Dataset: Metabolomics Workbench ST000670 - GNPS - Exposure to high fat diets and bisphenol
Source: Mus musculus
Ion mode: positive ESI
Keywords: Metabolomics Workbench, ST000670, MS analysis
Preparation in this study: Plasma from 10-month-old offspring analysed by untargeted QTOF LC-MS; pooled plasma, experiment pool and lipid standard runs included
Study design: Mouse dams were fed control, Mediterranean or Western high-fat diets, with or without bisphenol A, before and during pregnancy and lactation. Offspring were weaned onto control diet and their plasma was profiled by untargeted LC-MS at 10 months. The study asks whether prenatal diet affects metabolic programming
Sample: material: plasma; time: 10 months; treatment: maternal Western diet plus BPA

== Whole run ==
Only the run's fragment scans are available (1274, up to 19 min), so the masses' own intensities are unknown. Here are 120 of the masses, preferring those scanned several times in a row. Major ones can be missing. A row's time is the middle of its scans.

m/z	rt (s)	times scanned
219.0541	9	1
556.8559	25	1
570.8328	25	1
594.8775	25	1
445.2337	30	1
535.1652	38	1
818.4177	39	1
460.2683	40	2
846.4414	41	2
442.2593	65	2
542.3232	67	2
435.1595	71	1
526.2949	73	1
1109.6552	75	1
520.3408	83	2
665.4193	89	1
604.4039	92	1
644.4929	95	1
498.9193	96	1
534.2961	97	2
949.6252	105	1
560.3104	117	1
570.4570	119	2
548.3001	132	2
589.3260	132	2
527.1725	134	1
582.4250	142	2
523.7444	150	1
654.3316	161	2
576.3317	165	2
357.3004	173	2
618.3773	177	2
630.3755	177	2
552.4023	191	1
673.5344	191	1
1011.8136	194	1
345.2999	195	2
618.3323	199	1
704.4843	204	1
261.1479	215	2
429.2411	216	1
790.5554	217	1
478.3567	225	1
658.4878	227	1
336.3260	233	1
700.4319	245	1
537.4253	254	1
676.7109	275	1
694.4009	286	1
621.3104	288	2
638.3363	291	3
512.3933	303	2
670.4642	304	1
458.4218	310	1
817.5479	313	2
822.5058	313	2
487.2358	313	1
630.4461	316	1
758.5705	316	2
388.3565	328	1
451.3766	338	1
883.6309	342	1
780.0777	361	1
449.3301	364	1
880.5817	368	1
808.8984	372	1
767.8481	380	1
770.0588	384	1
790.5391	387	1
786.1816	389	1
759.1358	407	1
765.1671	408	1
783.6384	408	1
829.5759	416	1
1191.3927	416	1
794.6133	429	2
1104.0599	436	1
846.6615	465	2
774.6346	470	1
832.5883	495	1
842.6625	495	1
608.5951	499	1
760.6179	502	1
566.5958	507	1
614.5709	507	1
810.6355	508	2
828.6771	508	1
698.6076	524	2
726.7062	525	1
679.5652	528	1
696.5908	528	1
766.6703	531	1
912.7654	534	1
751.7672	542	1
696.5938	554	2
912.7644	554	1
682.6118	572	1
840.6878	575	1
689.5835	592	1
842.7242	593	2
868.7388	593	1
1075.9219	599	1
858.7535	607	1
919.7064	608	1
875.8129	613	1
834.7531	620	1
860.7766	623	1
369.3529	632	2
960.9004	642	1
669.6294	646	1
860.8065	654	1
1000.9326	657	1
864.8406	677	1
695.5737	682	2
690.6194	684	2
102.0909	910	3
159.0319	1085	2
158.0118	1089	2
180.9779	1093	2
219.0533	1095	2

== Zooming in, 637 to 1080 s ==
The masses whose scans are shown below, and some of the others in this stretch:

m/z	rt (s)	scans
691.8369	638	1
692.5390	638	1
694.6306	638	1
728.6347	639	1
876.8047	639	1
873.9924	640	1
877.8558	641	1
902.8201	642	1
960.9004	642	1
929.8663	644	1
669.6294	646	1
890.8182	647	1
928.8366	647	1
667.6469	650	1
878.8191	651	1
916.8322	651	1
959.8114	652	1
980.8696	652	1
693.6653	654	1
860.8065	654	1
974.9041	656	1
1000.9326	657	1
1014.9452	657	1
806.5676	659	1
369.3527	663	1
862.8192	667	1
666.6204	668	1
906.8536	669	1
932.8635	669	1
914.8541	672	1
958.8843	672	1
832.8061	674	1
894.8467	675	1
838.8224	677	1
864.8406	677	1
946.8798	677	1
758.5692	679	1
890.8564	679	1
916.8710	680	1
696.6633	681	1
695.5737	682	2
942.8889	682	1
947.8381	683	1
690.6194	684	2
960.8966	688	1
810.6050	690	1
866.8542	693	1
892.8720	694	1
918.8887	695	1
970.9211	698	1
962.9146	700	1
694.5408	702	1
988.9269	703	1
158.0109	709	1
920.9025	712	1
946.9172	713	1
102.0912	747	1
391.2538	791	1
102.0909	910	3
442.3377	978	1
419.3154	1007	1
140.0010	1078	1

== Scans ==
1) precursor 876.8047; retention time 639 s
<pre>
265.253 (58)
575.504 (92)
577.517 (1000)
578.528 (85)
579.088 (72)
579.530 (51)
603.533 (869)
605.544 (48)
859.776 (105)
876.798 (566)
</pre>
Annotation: Level 3: TG 52:2 | C55H102O6 | [M+NH4]+. Only the total of carbons and double bonds is known.
Peak formulas, by exact mass: 265.253 C18H33O+; 575.504 C37H67O4+; 577.517 C37H69O4+; 579.530 C37H71O4+; 603.533 C39H71O4+; 859.776 C55H103O6+; 876.798 precursor

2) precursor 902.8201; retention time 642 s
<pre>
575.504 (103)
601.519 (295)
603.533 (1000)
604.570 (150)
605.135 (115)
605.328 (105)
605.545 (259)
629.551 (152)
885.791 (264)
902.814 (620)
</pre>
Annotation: [M+NH4]+ of TG 54:3, C57H104O6 (rule-based lipid annotation).
Peak formulas, by exact mass: 575.504 C37H67O4+; 601.519 C39H69O4+; 603.533 C39H71O4+; 604.570 C39H74NO3+; 605.545 C39H73O4+; 629.551 C41H73O4+; 885.791 C57H105O6+; 902.814 precursor

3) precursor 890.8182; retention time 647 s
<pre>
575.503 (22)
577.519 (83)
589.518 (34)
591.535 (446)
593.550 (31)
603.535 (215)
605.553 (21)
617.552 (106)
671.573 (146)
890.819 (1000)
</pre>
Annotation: Level 3: TG 53:2 | C56H104O6 | [M+NH4]+.
Peak formulas, by exact mass: 575.503 C37H67O4+; 577.519 C37H69O4+; 589.518 C38H69O4+; 591.535 C38H71O4+; 593.550 C38H73O4+; 603.535 C39H71O4+; 605.553 C39H73O4+; 617.552 C40H73O4+; 890.819 precursor

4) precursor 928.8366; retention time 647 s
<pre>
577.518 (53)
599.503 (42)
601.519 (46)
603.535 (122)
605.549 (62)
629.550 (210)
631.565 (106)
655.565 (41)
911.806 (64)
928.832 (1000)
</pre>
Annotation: Lipid: TG 56:4 (C59H106O6, [M+NH4]+).
Peak formulas, by exact mass: 577.518 C37H69O4+; 599.503 C39H67O4+; 601.519 C39H69O4+; 603.535 C39H71O4+; 605.549 C39H73O4+; 629.550 C41H73O4+; 631.565 C41H75O4+; 655.565 C43H75O4+; 911.806 C59H107O6+; 928.832 precursor

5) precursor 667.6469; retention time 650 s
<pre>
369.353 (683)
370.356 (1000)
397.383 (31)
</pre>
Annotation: Ranked ion formulas (unconfirmed): C45H83N2O+ 0.22.

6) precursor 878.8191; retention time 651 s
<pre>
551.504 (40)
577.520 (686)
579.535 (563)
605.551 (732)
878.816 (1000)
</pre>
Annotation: Level 3: TG 52:1 | C55H104O6 | [M+NH4]+. Only the total of carbons and double bonds is known.
Peak formulas, by exact mass: 551.504 C35H67O4+; 577.520 C37H69O4+; 579.535 C37H71O4+; 605.551 C39H73O4+; 878.816 precursor

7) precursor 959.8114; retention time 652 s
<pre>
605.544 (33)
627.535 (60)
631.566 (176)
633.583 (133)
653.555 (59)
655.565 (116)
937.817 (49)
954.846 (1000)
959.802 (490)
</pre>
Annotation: Best ion formula, uncertain: C61H108NaO6+.

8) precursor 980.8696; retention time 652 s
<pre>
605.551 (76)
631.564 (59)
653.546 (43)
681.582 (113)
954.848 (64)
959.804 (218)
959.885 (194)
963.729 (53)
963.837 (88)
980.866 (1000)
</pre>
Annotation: Ion formula C63H114NO6+; adduct and structure open. Estimated probability 0.92. Class: Glycerolipids.
Peak formulas, by exact mass: 605.551 C39H73O4+; 631.564 C41H75O4+; 653.546 C43H73O4+; 681.582 C45H77O4+; 954.848 C61H112NO6+; 963.837 C63H111O6+; 980.866 precursor

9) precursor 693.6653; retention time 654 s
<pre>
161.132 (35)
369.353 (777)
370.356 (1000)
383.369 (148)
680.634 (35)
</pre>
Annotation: Ranked ion formulas (unconfirmed): C47H85N2O+ 0.13.

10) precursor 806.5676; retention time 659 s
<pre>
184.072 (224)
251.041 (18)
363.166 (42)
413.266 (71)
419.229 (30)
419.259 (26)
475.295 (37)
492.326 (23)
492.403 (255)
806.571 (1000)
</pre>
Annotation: Fragments are those of a phosphatidylcholine. Mass fits PC 38:6, C46H80NO8P, as [M+H]+.
Peak formulas, by exact mass: 184.072 C5H15NO4P+; 475.295 C28H44O4P+; 492.326 C28H47NO4P+; 492.403 C30H54NO4+; 806.571 precursor

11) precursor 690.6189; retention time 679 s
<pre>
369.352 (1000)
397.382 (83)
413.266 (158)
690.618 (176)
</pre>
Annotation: CE 20:4, C47H76O2, [M+NH4]+; cholesteryl ester by its class-specific fragments.
Peak formulas, by exact mass: 369.352 C27H45+; 397.382 C29H49+; 690.618 precursor

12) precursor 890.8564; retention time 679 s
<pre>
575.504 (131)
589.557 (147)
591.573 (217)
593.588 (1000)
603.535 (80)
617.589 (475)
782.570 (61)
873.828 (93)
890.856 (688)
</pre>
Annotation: Best ion formula, uncertain: C57H112NO5+.
Peak formulas, by exact mass: 589.557 C39H73O3+; 591.573 C39H75O3+; 593.588 C39H77O3+; 617.589 C41H77O3+; 873.828 C57H109O5+; 890.856 precursor

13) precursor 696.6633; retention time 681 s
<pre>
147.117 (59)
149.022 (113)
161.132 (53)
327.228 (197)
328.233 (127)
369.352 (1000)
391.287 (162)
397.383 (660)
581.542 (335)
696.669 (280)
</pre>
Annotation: CE 20:1, C47H82O2, [M+NH4]+; cholesteryl ester by its class-specific fragments.
Peak formulas, by exact mass: 147.117 C11H15+; 161.132 C12H17+; 369.352 C27H45+; 397.383 C29H49+; 696.669 precursor

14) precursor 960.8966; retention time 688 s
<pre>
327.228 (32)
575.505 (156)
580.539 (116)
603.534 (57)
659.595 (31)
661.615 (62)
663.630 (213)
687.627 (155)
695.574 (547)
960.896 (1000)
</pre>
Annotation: Lipid: TG 58:2 (C61H114O6, [M+NH4]+).
Peak formulas, by exact mass: 575.505 C37H67O4+; 603.534 C39H71O4+; 659.595 C43H79O4+; 661.615 C43H81O4+; 663.630 C43H83O4+; 687.627 C45H83O4+; 960.896 precursor

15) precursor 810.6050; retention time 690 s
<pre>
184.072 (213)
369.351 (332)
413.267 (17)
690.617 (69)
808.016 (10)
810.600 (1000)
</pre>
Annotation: Level 3: PC 38:4 | C46H84NO8P | [M+H]+. Sum composition; the individual chains are not resolved.
Peak formulas, by exact mass: 184.072 C5H15NO4P+; 369.351 C27H45+; 810.600 precursor

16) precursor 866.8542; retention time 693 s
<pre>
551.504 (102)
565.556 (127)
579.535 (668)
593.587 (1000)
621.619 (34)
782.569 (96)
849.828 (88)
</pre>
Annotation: Best ion formula, uncertain: C55H112NO5+.
Peak formulas, by exact mass: 565.556 C37H73O3+; 593.587 C39H77O3+; 849.828 C55H109O5+

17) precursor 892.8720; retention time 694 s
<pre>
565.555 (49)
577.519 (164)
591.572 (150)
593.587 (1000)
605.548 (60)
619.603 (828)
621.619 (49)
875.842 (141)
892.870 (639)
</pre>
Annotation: Best ion formula, uncertain: C57H114NO5+.
Peak formulas, by exact mass: 565.555 C37H73O3+; 591.572 C39H75O3+; 593.587 C39H77O3+; 619.603 C41H79O3+; 621.619 C41H81O3+; 875.842 C57H111O5+; 892.870 precursor

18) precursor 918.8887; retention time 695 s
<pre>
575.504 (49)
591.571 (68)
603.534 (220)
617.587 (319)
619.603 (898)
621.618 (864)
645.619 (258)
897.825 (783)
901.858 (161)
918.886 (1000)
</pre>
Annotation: Best ion formula, uncertain: C59H116NO5+.
Peak formulas, by exact mass: 591.571 C39H75O3+; 617.587 C41H77O3+; 619.603 C41H79O3+; 621.618 C41H81O3+; 645.619 C43H81O3+; 901.858 C59H113O5+; 918.886 precursor

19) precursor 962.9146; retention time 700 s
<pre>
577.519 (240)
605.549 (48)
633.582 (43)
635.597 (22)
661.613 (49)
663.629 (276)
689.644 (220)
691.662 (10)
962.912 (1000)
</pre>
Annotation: Lipid: TG 58:1 (C61H116O6, [M+NH4]+).
Peak formulas, by exact mass: 577.519 C37H69O4+; 605.549 C39H73O4+; 633.582 C41H77O4+; 635.597 C41H79O4+; 661.613 C43H81O4+; 663.629 C43H83O4+; 689.644 C45H85O4+; 962.912 precursor

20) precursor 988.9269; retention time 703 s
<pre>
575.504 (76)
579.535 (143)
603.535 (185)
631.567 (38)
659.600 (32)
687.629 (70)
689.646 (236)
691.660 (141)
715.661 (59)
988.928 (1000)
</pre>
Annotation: Lipid: TG 60:2 (C63H118O6, [M+NH4]+).
Peak formulas, by exact mass: 575.504 C37H67O4+; 579.535 C37H71O4+; 603.535 C39H71O4+; 631.567 C41H75O4+; 659.600 C43H79O4+; 687.629 C45H83O4+; 689.646 C45H85O4+; 691.660 C45H87O4+; 715.661 C47H87O4+; 988.928 precursor

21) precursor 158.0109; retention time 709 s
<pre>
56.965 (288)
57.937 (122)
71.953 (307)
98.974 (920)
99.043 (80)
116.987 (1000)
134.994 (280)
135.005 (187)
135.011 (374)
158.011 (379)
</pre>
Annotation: Likely inorganic or metal-containing ion. Estimated probability 0.80.

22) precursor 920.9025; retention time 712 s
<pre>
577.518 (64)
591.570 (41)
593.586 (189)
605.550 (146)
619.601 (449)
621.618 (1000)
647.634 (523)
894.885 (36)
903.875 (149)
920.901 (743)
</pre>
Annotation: Best ion formula, uncertain: C59H118NO5+.
Peak formulas, by exact mass: 591.570 C39H75O3+; 593.586 C39H77O3+; 619.601 C41H79O3+; 621.618 C41H81O3+; 647.634 C43H83O3+; 903.875 C59H115O5+; 920.901 precursor

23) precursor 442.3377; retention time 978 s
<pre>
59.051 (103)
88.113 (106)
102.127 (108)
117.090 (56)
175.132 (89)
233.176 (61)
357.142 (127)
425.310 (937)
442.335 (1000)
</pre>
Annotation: [M+NH4]+ of C21H44O8; probably PPG (7), CC(O)COC(C)COC(C)COC(C)COC(C)COC(C)COC(C)CO or a near isomer. Estimated probability 0.76. Class: Organooxygen compounds.
Peak formulas, by exact mass: 117.090 C6H13O2+; 175.132 C9H19O3+; 233.176 C12H25O4+; 425.310 C21H45O8+; 442.335 precursor
Chance of each structure for C21H44O8 [M+NH4]+: 0.20 PPG (7), CC(O)COC(C)COC(C)COC(C)COC(C)COC(C)COC(C)CO; 0.07 CC(O)COCC(C)OCC(C)OCC(C)OCC(C)OCC(C)OCC(C)O; 0.06 OCCCOCCCOCCCOCCCOCCCOCCCOCCCO; 0.67 something else

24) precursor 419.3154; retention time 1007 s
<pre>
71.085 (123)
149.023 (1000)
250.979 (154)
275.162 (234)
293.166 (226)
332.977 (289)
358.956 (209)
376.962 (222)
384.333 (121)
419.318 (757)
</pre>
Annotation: Likely formula C26H42O4 ([M+H]+, ion C26H43O4+). Estimated probability 0.80. Class: Benzene and substituted derivatives.
Peak formulas, by exact mass: 71.085 C5H11+; 149.023 C8H5O3+; 275.162 C17H23O3+; 419.318 precursor
Chance of each structure for C26H42O4 [M+H]+: 0.22 Diisononyl phthalate, CC(C)CCCCCCOC(=O)c1ccccc1C(=O)OCCCCCCC(C)C; 0.04 bis(4,6-dimethylheptyl) benzene-1,2-dicarboxylate, CC(C)CC(C)CCCOC(=O)c1ccccc1C(=O)OCCCC(C)CC(C)C; 0.04 Octyl decyl phthalate, CCCCCCCCCCOC(=O)c1ccccc1C(=O)OCCCCCCCC; 0.70 something else

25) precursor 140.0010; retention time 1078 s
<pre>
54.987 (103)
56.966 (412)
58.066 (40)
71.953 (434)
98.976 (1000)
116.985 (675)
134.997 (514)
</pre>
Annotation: Likely inorganic or metal-containing ion. Estimated probability 0.80.

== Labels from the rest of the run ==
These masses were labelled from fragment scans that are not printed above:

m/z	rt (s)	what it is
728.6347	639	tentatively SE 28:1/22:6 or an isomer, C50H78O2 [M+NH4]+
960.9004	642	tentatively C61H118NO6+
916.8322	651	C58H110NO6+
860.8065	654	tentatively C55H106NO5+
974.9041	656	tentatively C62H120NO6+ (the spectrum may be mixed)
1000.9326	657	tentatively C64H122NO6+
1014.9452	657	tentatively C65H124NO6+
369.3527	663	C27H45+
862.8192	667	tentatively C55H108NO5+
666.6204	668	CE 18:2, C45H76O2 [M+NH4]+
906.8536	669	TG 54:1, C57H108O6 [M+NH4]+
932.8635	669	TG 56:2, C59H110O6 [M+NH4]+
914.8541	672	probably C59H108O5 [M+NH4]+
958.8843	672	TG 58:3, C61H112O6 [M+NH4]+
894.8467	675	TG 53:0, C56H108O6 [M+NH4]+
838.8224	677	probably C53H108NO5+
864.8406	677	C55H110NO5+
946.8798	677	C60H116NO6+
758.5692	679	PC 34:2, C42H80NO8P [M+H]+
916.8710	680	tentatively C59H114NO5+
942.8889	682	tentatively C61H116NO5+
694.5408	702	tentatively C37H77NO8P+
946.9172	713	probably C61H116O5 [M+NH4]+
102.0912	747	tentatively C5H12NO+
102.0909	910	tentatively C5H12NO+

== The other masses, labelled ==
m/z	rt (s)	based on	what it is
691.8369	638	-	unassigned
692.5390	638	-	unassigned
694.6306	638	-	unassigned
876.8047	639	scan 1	TG 52:2, C55H102O6 [M+NH4]+
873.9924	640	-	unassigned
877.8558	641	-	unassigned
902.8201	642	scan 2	TG 54:3, C57H104O6 [M+NH4]+
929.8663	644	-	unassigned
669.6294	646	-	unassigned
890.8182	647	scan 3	TG 53:2, C56H104O6 [M+NH4]+
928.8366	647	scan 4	TG 56:4, C59H106O6 [M+NH4]+
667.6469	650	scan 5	unassigned
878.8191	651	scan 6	TG 52:1, C55H104O6 [M+NH4]+
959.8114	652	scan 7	tentatively C61H108NaO6+
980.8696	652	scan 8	C63H114NO6+
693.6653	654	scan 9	unassigned
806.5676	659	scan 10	PC 38:6, C46H80NO8P [M+H]+
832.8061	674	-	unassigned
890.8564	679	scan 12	tentatively C57H112NO5+
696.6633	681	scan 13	CE 20:1, C47H82O2 [M+NH4]+
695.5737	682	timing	probably [M+Na]+ of the molecule that gives 690.6194 (CE 20:4)
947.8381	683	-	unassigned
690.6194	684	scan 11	CE 20:4, C47H76O2 [M+NH4]+
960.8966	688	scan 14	TG 58:2, C61H114O6 [M+NH4]+
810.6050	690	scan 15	PC 38:4, C46H84NO8P [M+H]+
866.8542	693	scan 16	tentatively C55H112NO5+
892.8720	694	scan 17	tentatively C57H114NO5+
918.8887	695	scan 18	tentatively C59H116NO5+
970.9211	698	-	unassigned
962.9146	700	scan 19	TG 58:1, C61H116O6 [M+NH4]+
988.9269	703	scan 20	TG 60:2, C63H118O6 [M+NH4]+
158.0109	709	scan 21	probably an inorganic or metal-containing ion
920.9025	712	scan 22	tentatively C59H118NO5+
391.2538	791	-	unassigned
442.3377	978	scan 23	likely PPG (7) or an isomer, C21H44O8 [M+NH4]+, usually a lab contaminant
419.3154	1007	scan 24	probably C26H42O4 [M+H]+
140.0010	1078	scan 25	probably an inorganic or metal-containing ion

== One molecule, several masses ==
- At 684 s, 2 masses probably come from one molecule, CE 20:4 (C47H76O2): 690.6194 [M+NH4]+ and 695.5737 [M+Na]+.